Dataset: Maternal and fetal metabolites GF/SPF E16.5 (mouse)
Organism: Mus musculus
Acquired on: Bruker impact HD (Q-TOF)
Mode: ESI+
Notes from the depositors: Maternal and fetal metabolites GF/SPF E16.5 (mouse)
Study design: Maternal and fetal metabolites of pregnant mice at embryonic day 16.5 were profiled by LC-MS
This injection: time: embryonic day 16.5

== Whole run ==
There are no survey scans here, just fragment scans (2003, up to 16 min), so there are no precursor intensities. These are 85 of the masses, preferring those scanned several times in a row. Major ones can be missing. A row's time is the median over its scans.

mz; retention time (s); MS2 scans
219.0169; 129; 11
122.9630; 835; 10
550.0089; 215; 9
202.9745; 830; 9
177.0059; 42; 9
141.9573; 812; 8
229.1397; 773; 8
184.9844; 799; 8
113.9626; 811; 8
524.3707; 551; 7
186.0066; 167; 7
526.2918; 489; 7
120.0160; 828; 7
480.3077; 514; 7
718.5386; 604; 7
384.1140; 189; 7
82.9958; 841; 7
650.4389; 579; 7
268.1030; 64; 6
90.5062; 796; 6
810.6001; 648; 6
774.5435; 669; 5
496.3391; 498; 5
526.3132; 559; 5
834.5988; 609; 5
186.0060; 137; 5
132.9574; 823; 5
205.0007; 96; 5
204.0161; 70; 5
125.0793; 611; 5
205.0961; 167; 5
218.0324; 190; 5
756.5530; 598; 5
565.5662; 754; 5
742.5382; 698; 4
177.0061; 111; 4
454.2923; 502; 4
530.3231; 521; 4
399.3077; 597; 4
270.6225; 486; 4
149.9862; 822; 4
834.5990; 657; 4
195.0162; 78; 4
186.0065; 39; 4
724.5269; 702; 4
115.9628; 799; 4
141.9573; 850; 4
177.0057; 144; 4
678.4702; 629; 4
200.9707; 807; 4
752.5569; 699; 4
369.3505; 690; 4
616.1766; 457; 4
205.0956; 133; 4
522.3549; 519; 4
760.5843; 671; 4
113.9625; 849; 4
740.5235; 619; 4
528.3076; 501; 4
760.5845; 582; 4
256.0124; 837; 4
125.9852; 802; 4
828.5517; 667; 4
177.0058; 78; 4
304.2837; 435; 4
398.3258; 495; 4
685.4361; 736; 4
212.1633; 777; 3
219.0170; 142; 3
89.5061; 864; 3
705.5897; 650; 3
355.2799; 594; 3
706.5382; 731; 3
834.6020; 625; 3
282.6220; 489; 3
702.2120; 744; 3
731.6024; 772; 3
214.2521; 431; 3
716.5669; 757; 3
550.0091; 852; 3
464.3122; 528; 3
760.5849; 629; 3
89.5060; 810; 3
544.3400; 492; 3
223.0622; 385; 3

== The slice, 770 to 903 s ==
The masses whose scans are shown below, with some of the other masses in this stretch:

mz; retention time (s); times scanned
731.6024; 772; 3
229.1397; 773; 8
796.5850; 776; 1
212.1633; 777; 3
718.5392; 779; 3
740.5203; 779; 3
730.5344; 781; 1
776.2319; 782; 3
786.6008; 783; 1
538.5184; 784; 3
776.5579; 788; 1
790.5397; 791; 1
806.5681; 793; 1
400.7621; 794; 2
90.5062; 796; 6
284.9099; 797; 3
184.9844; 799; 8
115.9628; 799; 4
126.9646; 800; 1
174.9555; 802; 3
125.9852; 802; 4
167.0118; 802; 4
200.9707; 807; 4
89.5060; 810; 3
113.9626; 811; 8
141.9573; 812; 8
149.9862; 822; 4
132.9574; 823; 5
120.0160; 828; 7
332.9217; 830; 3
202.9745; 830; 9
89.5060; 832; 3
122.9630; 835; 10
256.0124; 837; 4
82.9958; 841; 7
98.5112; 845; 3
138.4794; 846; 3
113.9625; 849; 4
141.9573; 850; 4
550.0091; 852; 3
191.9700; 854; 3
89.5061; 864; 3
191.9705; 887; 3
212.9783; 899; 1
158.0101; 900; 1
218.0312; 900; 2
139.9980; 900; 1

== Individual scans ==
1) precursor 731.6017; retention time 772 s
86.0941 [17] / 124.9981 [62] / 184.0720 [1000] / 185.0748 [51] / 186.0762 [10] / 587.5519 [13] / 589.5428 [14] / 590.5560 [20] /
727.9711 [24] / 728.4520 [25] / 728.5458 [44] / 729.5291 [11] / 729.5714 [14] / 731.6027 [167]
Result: Lipid: SM 36:1;O2 (C41H83N2O6P, [M+H]+).
Peak assignments: 731.6027: C41H84N2O6P+ precursor | 184.0720: C5H15NO4P+ | 124.9981: C4HN2O3+

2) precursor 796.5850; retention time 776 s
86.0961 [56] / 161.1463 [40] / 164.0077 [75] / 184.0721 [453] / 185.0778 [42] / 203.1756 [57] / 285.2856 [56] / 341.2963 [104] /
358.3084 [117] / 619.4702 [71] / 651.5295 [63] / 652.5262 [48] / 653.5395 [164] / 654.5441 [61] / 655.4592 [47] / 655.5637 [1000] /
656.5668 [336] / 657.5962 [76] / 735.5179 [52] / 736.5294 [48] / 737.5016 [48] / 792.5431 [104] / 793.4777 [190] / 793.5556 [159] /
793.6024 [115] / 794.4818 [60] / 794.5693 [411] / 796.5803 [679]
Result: The ion is C45H83NO8P+. Likely class: Glycerophospholipids.
Peak assignments: 796.5803: C45H83NO8P+ precursor | 736.5294: C42H75NO7P+ (C3H8O lost) | 655.5637: C43H75O4+ (C2H8NO4P lost) | 619.4702: C34H68O7P+ (C11H15NO lost) | 358.3084: C24H40NO+ | 184.0721: C5H15NO4P+ | 86.0961: C5H12N+

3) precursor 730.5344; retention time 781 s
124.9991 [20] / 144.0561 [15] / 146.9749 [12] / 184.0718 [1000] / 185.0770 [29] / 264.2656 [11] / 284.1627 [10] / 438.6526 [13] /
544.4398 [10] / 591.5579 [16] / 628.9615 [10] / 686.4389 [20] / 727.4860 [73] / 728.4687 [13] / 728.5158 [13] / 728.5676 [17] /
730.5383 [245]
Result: PC 32:2, C40H76NO8P, [M+H]+; phosphatidylcholine by its class-specific fragments. Only the total of carbons and double bonds is known.
Peak assignments: 730.5383: C40H77NO8P+ precursor | 184.0718: C5H15NO4P+

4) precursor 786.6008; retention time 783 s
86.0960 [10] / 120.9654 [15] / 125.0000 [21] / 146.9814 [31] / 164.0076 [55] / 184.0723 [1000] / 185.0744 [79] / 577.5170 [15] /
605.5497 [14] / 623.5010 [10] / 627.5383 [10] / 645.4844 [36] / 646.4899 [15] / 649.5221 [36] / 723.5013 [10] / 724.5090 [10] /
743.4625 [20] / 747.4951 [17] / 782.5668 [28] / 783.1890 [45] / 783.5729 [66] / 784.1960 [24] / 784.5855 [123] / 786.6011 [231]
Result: The ion is C44H85NO8P+. Likely class: Glycerophospholipids.
Peak assignments: 786.6011: C44H85NO8P+ precursor | 184.0723: C5H15NO4P+

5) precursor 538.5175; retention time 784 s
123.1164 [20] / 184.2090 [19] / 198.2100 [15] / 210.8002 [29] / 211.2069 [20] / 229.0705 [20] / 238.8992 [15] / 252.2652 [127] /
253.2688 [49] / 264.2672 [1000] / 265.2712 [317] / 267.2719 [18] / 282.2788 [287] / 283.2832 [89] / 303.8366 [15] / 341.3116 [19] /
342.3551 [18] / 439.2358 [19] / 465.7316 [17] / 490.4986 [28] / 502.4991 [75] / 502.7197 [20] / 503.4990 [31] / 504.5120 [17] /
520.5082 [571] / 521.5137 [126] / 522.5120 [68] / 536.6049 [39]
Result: The fragments point to ceramide: Cer 18:1;O2/16:0, C34H67NO3, [M+H]+.
Peak assignments: 520.5082: C34H66NO2+ (H2O lost) | 502.4991: C34H64NO+ (2 H2O lost) | 282.2788: C18H36NO+ | 264.2672: C18H34N+

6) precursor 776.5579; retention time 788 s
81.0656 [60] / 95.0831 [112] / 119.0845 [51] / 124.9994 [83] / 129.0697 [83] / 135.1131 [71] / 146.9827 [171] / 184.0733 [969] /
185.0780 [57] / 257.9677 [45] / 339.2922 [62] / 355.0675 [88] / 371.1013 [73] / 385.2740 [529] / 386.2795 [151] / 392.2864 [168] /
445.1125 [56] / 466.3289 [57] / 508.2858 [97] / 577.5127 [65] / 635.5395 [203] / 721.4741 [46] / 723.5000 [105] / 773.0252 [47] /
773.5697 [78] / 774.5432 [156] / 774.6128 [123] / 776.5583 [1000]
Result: The ion is C45H79NO7P+. Likely class: Glycerophospholipids.
Peak assignments: 776.5583: C45H79NO7P+ precursor | 635.5395: C43H71O3+ (C2H8NO4P lost) | 385.2740: C25H37O3+ | 371.1013: C20H20O5P+ | 184.0733: C5H15NO4P+ | 146.9827: C4H4O4P+ | 129.0697: C10H9+ | 124.9994: C2H6O4P+ | 119.0845: C9H11+

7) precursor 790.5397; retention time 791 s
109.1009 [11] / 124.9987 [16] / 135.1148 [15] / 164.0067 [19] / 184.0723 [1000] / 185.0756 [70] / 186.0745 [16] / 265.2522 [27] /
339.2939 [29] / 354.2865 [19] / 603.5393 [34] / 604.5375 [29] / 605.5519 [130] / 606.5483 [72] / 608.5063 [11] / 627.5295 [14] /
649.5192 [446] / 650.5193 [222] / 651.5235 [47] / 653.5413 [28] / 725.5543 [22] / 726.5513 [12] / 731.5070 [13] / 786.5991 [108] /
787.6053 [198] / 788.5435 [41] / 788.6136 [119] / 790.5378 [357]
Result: The ion is C45H77NO8P+. Likely class: Glycerophospholipids.
Peak assignments: 790.5378: C45H77NO8P+ precursor | 649.5192: C43H69O4+ (C2H8NO4P lost) | 184.0723: C5H15NO4P+

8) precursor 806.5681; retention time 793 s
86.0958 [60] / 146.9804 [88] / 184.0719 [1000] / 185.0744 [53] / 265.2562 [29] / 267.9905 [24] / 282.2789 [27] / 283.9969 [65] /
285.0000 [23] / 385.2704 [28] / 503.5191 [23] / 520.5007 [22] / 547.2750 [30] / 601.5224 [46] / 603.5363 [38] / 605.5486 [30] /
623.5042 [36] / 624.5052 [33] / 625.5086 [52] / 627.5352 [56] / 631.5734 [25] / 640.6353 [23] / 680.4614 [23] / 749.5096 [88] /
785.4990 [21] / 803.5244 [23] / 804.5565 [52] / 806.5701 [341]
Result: Ion C46H81NO8P+, likely [M+H]+ of C46H80NO8P; structure open. Likely class: Glycerophospholipids.
Peak assignments: 806.5701: C46H81NO8P+ precursor | 749.5096: C43H74O8P+ (C3H7N lost) | 627.5352: C41H71O4+ (C5H10NO4P lost) | 184.0719: C5H15NO4P+ | 86.0958: C5H12N+

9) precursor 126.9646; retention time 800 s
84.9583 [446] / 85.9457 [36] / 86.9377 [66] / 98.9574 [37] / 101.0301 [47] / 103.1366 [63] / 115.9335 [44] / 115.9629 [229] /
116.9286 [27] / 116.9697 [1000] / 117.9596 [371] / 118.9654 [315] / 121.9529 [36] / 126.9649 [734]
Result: Likely inorganic or metal-containing ion.

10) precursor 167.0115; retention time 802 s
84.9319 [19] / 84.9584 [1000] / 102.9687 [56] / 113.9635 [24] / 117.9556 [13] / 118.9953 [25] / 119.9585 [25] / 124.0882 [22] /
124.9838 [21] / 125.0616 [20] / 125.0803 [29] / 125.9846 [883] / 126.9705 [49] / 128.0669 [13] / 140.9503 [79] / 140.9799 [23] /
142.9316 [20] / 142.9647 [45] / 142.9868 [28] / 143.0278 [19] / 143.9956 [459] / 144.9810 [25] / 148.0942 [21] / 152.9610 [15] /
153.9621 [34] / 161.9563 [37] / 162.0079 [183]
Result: Likely inorganic or metal-containing ion.

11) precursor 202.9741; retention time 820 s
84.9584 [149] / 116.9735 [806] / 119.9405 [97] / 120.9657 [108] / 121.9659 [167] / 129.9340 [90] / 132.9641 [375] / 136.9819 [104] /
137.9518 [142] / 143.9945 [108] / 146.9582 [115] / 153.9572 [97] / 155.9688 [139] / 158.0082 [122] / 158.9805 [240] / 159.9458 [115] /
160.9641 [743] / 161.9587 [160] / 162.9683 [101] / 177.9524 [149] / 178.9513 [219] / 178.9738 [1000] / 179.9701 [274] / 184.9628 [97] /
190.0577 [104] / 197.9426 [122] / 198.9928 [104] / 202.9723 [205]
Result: Precursor loses C2H2O to 160.9641, C3H2O3 to 116.9735.

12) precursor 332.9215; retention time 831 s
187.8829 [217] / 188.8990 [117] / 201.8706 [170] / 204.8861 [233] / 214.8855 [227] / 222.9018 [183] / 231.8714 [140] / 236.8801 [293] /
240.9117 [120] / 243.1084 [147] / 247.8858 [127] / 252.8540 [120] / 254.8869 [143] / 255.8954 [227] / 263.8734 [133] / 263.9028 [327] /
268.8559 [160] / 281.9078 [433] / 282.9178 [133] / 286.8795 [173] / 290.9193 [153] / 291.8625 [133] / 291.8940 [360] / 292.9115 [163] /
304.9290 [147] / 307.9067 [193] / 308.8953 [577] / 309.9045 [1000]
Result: Precursor loses C2H6O to 286.8795.

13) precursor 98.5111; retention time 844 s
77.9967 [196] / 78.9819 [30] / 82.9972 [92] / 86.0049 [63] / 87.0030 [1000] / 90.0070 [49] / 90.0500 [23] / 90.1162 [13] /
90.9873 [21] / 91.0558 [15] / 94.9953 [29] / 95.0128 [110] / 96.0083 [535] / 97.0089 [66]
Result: No annotation.

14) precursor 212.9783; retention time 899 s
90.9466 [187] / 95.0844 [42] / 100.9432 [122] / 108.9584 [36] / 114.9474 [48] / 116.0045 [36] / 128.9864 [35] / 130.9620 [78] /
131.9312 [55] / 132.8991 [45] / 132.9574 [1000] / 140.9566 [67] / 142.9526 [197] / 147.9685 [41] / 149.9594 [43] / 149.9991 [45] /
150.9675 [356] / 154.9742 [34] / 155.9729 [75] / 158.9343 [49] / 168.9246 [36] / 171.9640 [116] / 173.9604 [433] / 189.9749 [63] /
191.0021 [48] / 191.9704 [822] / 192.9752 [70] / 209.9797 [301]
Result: Likely inorganic or metal-containing ion.

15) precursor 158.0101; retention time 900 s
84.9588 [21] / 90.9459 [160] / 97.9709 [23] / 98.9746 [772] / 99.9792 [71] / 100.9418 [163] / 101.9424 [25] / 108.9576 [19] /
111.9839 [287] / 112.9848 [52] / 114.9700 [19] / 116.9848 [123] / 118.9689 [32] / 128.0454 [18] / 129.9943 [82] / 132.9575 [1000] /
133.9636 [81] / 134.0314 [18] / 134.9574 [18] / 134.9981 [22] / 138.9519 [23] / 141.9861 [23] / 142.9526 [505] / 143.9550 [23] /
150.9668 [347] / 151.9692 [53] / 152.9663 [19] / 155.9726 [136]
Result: Likely inorganic or metal-containing ion.

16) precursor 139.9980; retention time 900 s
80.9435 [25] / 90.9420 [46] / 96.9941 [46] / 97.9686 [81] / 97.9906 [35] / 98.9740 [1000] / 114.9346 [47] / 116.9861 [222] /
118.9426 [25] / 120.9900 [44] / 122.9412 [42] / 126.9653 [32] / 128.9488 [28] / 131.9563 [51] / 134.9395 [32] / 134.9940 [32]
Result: Likely inorganic or metal-containing ion.

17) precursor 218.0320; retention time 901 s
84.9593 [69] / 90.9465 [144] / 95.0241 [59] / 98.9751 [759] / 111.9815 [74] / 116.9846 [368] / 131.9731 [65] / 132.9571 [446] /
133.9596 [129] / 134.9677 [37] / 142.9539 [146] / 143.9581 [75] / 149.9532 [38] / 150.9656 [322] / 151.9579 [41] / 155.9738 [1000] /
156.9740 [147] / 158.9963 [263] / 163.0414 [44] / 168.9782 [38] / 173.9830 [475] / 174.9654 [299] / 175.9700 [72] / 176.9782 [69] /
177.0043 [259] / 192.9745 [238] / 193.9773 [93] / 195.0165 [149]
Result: Likely inorganic or metal-containing ion.

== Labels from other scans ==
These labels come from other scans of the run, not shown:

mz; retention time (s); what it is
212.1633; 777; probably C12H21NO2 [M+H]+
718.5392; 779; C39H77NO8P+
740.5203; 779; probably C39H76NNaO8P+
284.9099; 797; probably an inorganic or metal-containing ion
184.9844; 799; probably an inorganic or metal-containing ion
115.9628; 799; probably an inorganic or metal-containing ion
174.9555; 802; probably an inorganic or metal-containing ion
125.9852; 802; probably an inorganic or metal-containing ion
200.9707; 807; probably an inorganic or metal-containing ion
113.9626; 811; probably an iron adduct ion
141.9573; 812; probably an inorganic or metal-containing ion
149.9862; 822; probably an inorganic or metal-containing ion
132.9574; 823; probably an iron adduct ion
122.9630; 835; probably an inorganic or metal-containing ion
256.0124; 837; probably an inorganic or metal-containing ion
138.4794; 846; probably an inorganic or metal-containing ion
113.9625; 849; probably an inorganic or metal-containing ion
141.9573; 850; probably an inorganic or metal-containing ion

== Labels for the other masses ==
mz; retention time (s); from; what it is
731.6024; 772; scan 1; SM 36:1;O2, C41H83N2O6P [M+H]+
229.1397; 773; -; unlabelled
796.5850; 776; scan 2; C45H83NO8P+
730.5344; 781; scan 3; PC 32:2, C40H76NO8P [M+H]+
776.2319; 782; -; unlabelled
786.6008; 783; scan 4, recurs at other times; C44H85NO8P+ (perhaps background, or a peak's tail)
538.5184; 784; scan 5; Cer 18:1;O2/16:0, C34H67NO3 [M+H]+
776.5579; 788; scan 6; C45H79NO7P+
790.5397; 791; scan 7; C45H77NO8P+
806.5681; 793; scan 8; probably C46H80NO8P [M+H]+
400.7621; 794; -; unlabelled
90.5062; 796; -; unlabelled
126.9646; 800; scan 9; probably an inorganic or metal-containing ion
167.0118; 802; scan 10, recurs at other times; probably an inorganic or metal-containing ion (perhaps background, or a peak's tail)
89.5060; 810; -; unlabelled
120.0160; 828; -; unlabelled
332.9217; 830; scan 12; unlabelled
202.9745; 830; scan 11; unlabelled
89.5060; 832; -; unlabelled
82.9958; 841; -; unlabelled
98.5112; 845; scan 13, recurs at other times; unlabelled (perhaps background, or a peak's tail)
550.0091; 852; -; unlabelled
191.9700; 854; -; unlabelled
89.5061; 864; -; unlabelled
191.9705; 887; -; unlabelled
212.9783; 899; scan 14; probably an inorganic or metal-containing ion
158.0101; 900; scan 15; probably an inorganic or metal-containing ion
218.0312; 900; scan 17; probably an inorganic or metal-containing ion
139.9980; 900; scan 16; probably an inorganic or metal-containing ion